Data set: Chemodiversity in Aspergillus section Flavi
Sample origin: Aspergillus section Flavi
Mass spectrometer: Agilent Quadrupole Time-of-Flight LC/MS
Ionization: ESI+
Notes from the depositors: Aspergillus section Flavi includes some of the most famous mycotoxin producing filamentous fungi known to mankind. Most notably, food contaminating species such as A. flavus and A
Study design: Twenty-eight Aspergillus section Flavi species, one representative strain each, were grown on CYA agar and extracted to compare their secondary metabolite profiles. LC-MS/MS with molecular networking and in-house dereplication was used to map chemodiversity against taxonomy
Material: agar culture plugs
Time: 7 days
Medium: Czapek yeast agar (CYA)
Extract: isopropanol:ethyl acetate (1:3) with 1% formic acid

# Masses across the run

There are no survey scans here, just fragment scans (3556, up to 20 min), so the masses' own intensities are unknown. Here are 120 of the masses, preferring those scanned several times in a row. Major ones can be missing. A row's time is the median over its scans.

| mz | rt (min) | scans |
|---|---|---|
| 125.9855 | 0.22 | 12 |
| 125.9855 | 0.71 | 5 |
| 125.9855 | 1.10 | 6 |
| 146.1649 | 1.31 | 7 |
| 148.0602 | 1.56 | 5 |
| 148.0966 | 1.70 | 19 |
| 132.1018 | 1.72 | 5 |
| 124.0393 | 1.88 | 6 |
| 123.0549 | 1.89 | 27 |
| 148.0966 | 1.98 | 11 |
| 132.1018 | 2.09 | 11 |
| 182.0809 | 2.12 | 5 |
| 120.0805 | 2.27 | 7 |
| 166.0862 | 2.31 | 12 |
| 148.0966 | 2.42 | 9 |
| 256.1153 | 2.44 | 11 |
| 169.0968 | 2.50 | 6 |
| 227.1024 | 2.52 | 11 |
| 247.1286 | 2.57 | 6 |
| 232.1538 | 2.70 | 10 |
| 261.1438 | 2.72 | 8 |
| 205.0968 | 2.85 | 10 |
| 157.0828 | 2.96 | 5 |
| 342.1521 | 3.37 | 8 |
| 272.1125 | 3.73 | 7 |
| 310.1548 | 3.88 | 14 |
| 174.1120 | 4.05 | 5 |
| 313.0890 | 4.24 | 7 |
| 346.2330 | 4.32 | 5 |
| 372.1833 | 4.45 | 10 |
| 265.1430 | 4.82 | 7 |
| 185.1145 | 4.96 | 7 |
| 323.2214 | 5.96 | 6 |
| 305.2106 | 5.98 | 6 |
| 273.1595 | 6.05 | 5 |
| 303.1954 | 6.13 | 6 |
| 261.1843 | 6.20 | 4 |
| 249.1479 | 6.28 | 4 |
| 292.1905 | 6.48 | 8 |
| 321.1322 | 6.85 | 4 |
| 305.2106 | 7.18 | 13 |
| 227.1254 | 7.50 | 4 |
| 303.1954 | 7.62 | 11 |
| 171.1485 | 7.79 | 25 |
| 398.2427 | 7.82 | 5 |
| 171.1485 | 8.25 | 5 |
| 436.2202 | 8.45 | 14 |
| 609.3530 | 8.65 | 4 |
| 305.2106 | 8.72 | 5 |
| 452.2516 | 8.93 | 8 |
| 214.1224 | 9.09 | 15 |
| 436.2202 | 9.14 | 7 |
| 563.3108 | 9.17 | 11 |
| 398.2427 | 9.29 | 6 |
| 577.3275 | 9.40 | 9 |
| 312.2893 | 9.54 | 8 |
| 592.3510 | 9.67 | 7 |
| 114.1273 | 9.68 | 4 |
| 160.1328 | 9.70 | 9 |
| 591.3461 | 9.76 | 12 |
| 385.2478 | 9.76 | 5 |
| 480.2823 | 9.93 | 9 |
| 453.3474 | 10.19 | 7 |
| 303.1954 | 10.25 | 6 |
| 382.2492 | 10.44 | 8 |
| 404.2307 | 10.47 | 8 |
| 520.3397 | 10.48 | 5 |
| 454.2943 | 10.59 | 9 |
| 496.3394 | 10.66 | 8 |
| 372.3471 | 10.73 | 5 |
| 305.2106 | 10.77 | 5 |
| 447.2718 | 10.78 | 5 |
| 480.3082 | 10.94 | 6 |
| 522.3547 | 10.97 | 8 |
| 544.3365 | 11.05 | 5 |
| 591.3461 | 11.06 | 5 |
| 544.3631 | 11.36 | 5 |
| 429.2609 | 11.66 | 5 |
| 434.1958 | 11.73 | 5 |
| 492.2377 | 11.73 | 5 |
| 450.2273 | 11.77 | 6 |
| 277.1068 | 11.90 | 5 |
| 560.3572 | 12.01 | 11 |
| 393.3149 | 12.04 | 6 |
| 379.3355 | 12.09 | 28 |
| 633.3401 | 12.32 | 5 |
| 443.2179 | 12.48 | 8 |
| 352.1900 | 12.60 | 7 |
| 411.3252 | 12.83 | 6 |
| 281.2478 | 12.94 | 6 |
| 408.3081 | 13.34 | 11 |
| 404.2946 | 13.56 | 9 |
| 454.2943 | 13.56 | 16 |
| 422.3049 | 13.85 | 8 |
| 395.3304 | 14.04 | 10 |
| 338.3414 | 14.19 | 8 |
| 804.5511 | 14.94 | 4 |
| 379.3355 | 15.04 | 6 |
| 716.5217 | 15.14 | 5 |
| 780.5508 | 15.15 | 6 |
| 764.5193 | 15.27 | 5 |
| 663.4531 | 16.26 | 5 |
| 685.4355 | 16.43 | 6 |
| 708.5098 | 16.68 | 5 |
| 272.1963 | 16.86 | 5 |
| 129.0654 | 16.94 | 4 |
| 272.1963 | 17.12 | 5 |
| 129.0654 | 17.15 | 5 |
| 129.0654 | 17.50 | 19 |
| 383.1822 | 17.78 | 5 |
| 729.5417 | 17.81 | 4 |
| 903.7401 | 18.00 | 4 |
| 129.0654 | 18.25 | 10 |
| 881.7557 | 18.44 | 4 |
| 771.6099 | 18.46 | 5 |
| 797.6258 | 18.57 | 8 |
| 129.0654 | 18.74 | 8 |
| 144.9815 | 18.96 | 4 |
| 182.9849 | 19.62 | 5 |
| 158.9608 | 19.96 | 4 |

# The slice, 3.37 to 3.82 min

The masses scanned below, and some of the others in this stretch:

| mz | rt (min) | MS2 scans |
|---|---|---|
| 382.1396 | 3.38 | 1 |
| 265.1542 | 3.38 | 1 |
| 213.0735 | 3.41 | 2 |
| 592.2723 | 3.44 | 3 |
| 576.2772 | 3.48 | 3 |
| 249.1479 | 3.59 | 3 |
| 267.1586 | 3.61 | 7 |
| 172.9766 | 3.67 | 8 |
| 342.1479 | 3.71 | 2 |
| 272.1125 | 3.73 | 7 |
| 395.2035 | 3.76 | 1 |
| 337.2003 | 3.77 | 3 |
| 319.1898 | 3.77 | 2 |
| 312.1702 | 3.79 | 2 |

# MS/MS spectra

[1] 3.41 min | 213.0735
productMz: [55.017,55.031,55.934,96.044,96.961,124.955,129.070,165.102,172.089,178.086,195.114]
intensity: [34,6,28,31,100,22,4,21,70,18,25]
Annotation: By mass alone: 96.044 C5H6NO+, 55.017 C3H3O+.

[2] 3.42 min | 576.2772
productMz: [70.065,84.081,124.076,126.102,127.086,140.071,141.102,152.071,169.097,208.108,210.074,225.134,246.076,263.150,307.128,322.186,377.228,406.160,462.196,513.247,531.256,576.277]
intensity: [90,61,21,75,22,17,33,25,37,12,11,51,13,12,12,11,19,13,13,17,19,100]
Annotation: Precursor loses CH3NO to 531.256. By mass alone: 169.097 C8H13N2O2+, 141.102 C7H13N2O+, 140.071 C7H10NO2+, 126.102 C6H12N3+, 124.076 C7H10NO+, 84.081 C5H10N+, 70.065 C4H8N+. Possible markers: 84.081 (lysine or pipecolate immonium), 70.065 (proline immonium).

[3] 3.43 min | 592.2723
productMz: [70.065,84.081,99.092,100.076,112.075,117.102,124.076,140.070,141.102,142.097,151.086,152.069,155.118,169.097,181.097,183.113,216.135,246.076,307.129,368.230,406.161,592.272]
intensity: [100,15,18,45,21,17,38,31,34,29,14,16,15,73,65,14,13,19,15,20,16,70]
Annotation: By mass alone: 169.097 C8H13N2O2+, 155.118 C8H15N2O+, 151.086 C8H11N2O+, 142.097 C6H12N3O+, 141.102 C7H13N2O+, 124.076 C7H10NO+, 117.102 C5H13N2O+, 112.075 C6H10NO+, 100.076 C5H10NO+, 70.065 C4H8N+. Possible markers: 70.065 (proline immonium).

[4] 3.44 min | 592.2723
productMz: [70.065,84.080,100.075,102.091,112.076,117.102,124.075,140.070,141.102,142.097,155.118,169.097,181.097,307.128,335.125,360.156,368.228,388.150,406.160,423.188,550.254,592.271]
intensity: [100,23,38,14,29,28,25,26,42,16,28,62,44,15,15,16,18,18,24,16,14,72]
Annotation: By mass alone: 155.118 C8H15N2O+, 142.097 C6H12N3O+, 141.102 C7H13N2O+, 140.070 C7H10NO2+, 124.075 C7H10NO+, 117.102 C5H13N2O+, 102.091 C5H12NO+, 100.075 C5H10NO+, 84.080 C5H10N+, 70.065 C4H8N+. Possible markers: 84.080 (lysine or pipecolate immonium), 70.065 (proline immonium).

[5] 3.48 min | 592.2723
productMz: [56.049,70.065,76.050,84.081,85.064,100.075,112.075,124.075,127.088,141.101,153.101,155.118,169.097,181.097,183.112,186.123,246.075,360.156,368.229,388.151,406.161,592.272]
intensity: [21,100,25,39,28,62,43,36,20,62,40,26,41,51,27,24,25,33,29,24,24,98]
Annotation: By mass alone: 169.097 C8H13N2O2+, 155.118 C8H15N2O+, 112.075 C6H10NO+, 100.075 C5H10NO+, 84.081 C5H10N+, 70.065 C4H8N+, 56.049 C3H6N+. Possible markers: 84.081 (lysine or pipecolate immonium), 70.065 (proline immonium).

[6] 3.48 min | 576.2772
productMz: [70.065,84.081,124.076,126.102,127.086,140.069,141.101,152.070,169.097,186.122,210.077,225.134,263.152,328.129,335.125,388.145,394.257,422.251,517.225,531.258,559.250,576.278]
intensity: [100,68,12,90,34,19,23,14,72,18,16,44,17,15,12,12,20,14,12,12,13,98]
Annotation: Precursor loses NH3 to 559.250. By mass alone: 169.097 C8H13N2O2+, 152.070 C8H10NO2+, 127.086 C6H11N2O+, 126.102 C6H12N3+, 124.076 C7H10NO+, 84.081 C5H10N+, 70.065 C4H8N+. Possible markers: 84.081 (lysine or pipecolate immonium), 70.065 (proline immonium). Candidate ion formulas, none certain: C26H38N7O8+, score 0.14.

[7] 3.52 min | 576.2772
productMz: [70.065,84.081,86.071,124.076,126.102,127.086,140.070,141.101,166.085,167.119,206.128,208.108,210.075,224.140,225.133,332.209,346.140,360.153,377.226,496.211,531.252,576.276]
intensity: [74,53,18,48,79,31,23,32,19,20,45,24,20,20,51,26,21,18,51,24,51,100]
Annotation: By mass alone: 140.070 C7H10NO2+, 127.086 C6H11N2O+, 126.102 C6H12N3+, 124.076 C7H10NO+, 86.071 C3H8N3+, 84.081 C5H10N+, 70.065 C4H8N+. Possible markers: 84.081 (lysine or pipecolate immonium), 70.065 (proline immonium).

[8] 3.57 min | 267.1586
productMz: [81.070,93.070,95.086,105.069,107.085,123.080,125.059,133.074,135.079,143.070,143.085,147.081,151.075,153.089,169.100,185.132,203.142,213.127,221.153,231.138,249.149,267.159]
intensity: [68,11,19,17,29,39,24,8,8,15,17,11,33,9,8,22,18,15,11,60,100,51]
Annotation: The ion is C15H23O4+.
Peaks: m/z 81.070 C6H9+; m/z 93.070 C7H9+; m/z 95.086 C7H11+; m/z 105.069 C8H9+; m/z 107.085 C8H11+; m/z 123.080 C8H11O+; m/z 125.059 C7H9O2+; m/z 135.079 C9H11O+; m/z 143.070 C7H11O3+; m/z 143.085 C11H11+; m/z 147.081 C10H11O+; m/z 151.075 C9H11O2+; m/z 169.100 C13H13+; m/z 185.132 C14H17+; m/z 203.142 C14H19O+ (loss of CH2O2 + H2O); m/z 213.127 C15H17O+ (loss of 3 H2O); m/z 221.153 C14H21O2+ (loss of CH2O2); m/z 231.138 C15H19O2+ (loss of 2 H2O); m/z 267.159 C15H23O4+ precursor

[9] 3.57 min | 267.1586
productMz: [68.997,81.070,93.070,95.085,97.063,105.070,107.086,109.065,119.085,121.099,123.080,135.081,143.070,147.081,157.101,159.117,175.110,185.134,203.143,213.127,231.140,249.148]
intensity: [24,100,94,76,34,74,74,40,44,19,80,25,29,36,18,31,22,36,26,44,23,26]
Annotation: C15H23O4+; most likely C15H22O4 as [M+H]+. No structure assigned.
Structure candidates for C15H22O4 [M+H]+, most likely first: 25% Verrucarol, CC1=CC2OC3CC(O)C(C)(C2(CO)CC1)C31CO1; 5% CC1=CC2OCC3(O)CC4(O)CC3(C)C2(CC1)CO4; 3% Isoverrucarol, CC1=CC2OC3C(O)CC(C)(C2(CO)CC1)C31CO1; 67% not listed
Peaks: m/z 68.997 C3HO2+; m/z 81.070 C6H9+; m/z 93.070 C7H9+; m/z 95.085 C7H11+; m/z 105.070 C8H9+; m/z 107.086 C8H11+; m/z 109.065 C7H9O+; m/z 119.085 C9H11+; m/z 123.080 C8H11O+; m/z 143.070 C7H11O3+; m/z 157.101 C12H13+; m/z 159.117 C12H15+; m/z 203.143 C14H19O+ (loss of CH2O2 + H2O); m/z 213.127 C15H17O+ (loss of 3 H2O); m/z 249.148 C15H21O3+ (loss of H2O)

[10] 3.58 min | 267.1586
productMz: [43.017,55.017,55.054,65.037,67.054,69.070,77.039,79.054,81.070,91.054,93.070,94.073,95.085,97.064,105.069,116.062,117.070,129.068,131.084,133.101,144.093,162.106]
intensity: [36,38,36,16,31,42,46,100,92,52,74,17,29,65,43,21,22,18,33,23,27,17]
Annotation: C15H23O4+; most likely C15H22O4 as [M+H]+. No structure assigned.
Structure candidates for C15H22O4 [M+H]+, most likely first: 6% CC1CC2OC2CC1OC(=O)C1CC2OC2CC1C; 3% Deoxyartemisinin, CC1CCC2C(C)C(=O)OC3OC4(C)CCC1C32O4; 3% CC1CC2OC2CC1OC(=O)C1(C)CCC2OC2C1; 88% not listed
Peaks: m/z 43.017 C2H3O+; m/z 55.017 C3H3O+; m/z 55.054 C4H7+; m/z 65.037 C5H5+; m/z 67.054 C5H7+; m/z 69.070 C5H9+; m/z 77.039 C6H5+; m/z 79.054 C6H7+; m/z 81.070 C6H9+; m/z 91.054 C7H7+; m/z 93.070 C7H9+; m/z 95.085 C7H11+; m/z 97.064 C6H9O+; m/z 105.069 C8H9+; m/z 116.062 C9H8+•; m/z 117.070 C9H9+; m/z 131.084 C10H11+; m/z 133.101 C10H13+; m/z 144.093 C11H12+•

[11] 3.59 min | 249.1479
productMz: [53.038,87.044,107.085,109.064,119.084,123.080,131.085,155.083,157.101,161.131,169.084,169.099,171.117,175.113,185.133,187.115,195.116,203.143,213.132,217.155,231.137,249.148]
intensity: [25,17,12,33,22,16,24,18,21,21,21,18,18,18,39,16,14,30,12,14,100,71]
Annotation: The ion is C15H21O3+.
Peaks: m/z 53.038 C4H5+; m/z 87.044 C4H7O2+; m/z 107.085 C8H11+; m/z 109.064 C7H9O+; m/z 123.080 C8H11O+; m/z 131.085 C10H11+; m/z 157.101 C12H13+ (loss of C3H8O3); m/z 171.117 C13H15+ (loss of C2H6O3); m/z 185.133 C14H17+ (loss of CH2O2 + H2O); m/z 195.116 C15H15+ (loss of 3 H2O); m/z 203.143 C14H19O+ (loss of CH2O2); m/z 231.137 C15H19O2+ (loss of H2O); m/z 249.148 C15H21O3+ precursor

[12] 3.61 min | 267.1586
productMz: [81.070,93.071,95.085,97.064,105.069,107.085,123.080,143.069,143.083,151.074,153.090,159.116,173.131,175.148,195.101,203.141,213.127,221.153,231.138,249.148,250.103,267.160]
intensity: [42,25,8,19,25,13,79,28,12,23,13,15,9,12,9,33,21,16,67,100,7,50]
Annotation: C15H23O4+; most likely C15H22O4 as [M+H]+. No structure assigned.
Structure candidates for C15H22O4 [M+H]+, most likely first: 25% Verrucarol, CC1=CC2OC3CC(O)C(C)(C2(CO)CC1)C31CO1; 75% not listed
Peaks: m/z 81.070 C6H9+; m/z 93.071 C7H9+; m/z 95.085 C7H11+; m/z 97.064 C6H9O+; m/z 105.069 C8H9+; m/z 107.085 C8H11+; m/z 123.080 C8H11O+; m/z 143.069 C7H11O3+; m/z 151.074 C9H11O2+; m/z 153.090 C9H13O2+; m/z 159.116 C12H15+; m/z 175.148 C13H19+ (loss of C2H4O4); m/z 195.101 C11H15O3+ (loss of C4H8O); m/z 213.127 C15H17O+ (loss of 3 H2O); m/z 221.153 C14H21O2+ (loss of CH2O2); m/z 231.138 C15H19O2+ (loss of 2 H2O); m/z 249.148 C15H21O3+ (loss of H2O); m/z 267.160 C15H23O4+ precursor

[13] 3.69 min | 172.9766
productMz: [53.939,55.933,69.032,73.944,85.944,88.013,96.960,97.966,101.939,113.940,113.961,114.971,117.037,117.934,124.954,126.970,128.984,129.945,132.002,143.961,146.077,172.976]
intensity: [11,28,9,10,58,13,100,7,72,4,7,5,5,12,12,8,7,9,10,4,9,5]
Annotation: Likely inorganic or metal-containing ion.

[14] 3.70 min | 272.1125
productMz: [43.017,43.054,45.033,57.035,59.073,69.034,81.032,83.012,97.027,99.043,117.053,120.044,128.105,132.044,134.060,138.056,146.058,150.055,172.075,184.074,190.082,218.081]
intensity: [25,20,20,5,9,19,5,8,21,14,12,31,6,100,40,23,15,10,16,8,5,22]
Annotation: Tentatively O=C(O)c1ccccc1NCC(O)C(O)C(O)CO (C12H17NO6, [M+H]+).
Structure candidates for C12H17NO6 [M+H]+, most likely first: 70% O=C(O)c1ccccc1NCC(O)C(O)C(O)CO; 30% not listed
Peaks: m/z 43.017 C2H3O+; m/z 43.054 C3H7+; m/z 45.033 C2H5O+; m/z 69.034 C4H5O+; m/z 81.032 C5H5O+; m/z 83.012 C4H3O2+; m/z 97.027 C5H5O2+; m/z 99.043 C5H7O2+; m/z 120.044 C7H6NO+; m/z 132.044 C8H6NO+; m/z 134.060 C8H8NO+; m/z 150.055 C8H8NO2+; m/z 172.075 C11H10NO+; m/z 218.081 C12H12NO3+ (loss of 3 H2O)

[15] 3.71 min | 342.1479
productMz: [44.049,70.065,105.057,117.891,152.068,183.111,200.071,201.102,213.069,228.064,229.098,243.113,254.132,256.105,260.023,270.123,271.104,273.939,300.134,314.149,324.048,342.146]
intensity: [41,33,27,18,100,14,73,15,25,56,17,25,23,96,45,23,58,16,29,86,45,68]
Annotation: By mass alone: 70.065 C4H8N+, 44.049 C2H6N+. Possible markers: 70.065 (proline immonium).

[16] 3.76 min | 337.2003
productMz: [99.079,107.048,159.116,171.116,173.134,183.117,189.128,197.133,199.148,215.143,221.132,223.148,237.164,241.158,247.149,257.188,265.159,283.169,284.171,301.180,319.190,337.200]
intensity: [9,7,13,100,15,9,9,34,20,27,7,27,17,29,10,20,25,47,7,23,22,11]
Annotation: The ion is C19H29O5+.
Peaks: m/z 99.079 C6H11O+; m/z 107.048 C7H7O+; m/z 159.116 C12H15+; m/z 171.116 C13H15+; m/z 183.117 C14H15+; m/z 189.128 C13H17O+; m/z 199.148 C15H19+; m/z 215.143 C15H19O+; m/z 221.132 C17H17+; m/z 223.148 C17H19+; m/z 241.158 C17H21O+; m/z 265.159 C19H21O+; m/z 283.169 C19H23O2+ (loss of 3 H2O); m/z 301.180 C19H25O3+ (loss of 2 H2O); m/z 319.190 C19H27O4+ (loss of H2O); m/z 337.200 C19H29O5+ precursor

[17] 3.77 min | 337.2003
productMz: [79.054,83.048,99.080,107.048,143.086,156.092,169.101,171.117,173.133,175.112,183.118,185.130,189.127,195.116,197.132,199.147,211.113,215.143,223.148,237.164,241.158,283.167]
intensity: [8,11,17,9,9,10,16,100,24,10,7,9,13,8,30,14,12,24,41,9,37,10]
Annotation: C19H29O5+; most likely C19H28O5 as [M+H]+. No structure assigned.
Peaks: m/z 79.054 C6H7+; m/z 83.048 C5H7O+; m/z 99.080 C6H11O+; m/z 107.048 C7H7O+; m/z 143.086 C11H11+; m/z 169.101 C13H13+; m/z 171.117 C13H15+; m/z 175.112 C12H15O+; m/z 189.127 C13H17O+; m/z 199.147 C15H19+; m/z 215.143 C15H19O+; m/z 223.148 C17H19+; m/z 237.164 C18H21+; m/z 241.158 C17H21O+

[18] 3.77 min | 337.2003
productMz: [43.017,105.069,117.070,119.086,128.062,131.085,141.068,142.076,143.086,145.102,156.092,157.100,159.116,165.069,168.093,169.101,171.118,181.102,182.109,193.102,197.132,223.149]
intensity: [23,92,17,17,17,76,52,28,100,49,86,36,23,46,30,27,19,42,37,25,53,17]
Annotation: Tentative composition C19H29O5+.
Peaks: m/z 43.017 C2H3O+; m/z 105.069 C8H9+; m/z 117.070 C9H9+; m/z 119.086 C9H11+; m/z 128.062 C10H8+•; m/z 131.085 C10H11+; m/z 143.086 C11H11+; m/z 156.092 C12H12+•; m/z 157.100 C12H13+; m/z 159.116 C12H15+; m/z 165.069 C13H9+; m/z 168.093 C13H12+•; m/z 169.101 C13H13+; m/z 182.109 C14H14+•

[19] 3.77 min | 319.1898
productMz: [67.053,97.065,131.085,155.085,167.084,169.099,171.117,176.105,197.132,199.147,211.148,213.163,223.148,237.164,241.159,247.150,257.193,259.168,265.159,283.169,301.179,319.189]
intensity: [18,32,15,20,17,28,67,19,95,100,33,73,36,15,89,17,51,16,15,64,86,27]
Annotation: The ion is C19H27O4+.
Peaks: m/z 97.065 C6H9O+; m/z 131.085 C10H11+; m/z 155.085 C12H11+; m/z 167.084 C13H11+; m/z 171.117 C13H15+; m/z 197.132 C15H17+; m/z 199.147 C15H19+; m/z 211.148 C16H19+; m/z 213.163 C16H21+; m/z 223.148 C17H19+; m/z 237.164 C18H21+; m/z 241.159 C17H21O+ (loss of C2H6O3); m/z 265.159 C19H21O+ (loss of 3 H2O); m/z 283.169 C19H23O2+ (loss of 2 H2O); m/z 301.179 C19H25O3+ (loss of H2O); m/z 319.189 C19H27O4+ precursor

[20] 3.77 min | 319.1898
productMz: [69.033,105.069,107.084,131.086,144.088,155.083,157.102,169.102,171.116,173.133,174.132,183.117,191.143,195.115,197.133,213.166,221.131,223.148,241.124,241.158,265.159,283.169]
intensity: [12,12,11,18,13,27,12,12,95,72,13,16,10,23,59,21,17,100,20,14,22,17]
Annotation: C19H27O4+; most likely C19H26O4 as [M+H]+. No structure assigned.
Structure candidates for C19H26O4 [M+H]+, most likely first: 5% C=C1C=C2C=CC(C)C(CCC3CC(O)CC(=O)O3)C2C(O)C1 (in silico); 5% CC1=CC2=CC(=O)C(C)C(CCC3CC(O)CC(=O)O3)C2CC1; 90% not listed
Peaks: m/z 69.033 C4H5O+; m/z 105.069 C8H9+; m/z 171.116 C13H15+; m/z 183.117 C14H15+; m/z 191.143 C13H19O+; m/z 197.133 C15H17+; m/z 223.148 C17H19+; m/z 241.158 C17H21O+ (loss of C2H6O3); m/z 283.169 C19H23O2+ (loss of 2 H2O)

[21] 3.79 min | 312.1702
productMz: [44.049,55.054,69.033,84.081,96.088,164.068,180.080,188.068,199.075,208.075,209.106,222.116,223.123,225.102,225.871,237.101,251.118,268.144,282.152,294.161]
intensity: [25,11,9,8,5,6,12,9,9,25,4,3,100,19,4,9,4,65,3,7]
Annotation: The ion is C18H22N3O2+.
Peaks: m/z 44.049 C2H6N+; m/z 55.054 C4H7+; m/z 69.033 C4H5O+; m/z 84.081 C5H10N+; m/z 180.080 C13H10N+; m/z 199.075 C13H11O2+; m/z 208.075 C14H10NO+; m/z 223.123 C15H15N2+ (loss of C3H7NO2); m/z 225.102 C14H13N2O+ (loss of C4H9NO); m/z 268.144 C16H18N3O+ (loss of C2H4O)

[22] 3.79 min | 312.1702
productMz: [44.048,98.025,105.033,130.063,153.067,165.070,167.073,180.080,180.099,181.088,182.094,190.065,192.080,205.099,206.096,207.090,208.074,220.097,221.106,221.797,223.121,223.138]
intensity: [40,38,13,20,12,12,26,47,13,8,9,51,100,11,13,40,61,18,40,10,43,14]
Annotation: The ion is C18H22N3O2+. Likely class: Ergoline and derivatives.
Peaks: m/z 105.033 C7H5O+; m/z 167.073 C12H9N+•; m/z 180.080 C13H10N+; m/z 192.080 C14H10N+; m/z 206.096 C15H12N+; m/z 207.090 C14H11N2+; m/z 208.074 C14H10NO+; m/z 221.106 C15H13N2+ (loss of C3H9NO2)

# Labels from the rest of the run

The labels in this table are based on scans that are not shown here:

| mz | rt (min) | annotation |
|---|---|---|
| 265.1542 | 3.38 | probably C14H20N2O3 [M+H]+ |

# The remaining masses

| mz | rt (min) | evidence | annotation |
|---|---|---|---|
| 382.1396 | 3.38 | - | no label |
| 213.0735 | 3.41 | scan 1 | no label |
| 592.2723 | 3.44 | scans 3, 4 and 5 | no label |
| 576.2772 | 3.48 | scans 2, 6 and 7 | no label |
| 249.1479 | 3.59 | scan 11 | C15H21O3+ |
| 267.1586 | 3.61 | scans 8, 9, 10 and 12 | probably C15H22O4 [M+H]+ |
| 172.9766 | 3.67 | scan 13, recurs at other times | probably an inorganic or metal-containing ion (perhaps background, or a peak's tail) |
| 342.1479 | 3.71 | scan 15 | no label |
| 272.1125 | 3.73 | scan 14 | tentatively O=C(O)c1ccccc1NCC(O)C(O)C(O)CO, C12H17NO6 [M+H]+ |
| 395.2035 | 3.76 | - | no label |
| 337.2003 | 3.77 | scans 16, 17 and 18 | probably C19H28O5 [M+H]+ |
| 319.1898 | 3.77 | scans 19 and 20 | probably C19H26O4 [M+H]+ |
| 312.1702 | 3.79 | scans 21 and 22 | C18H22N3O2+ |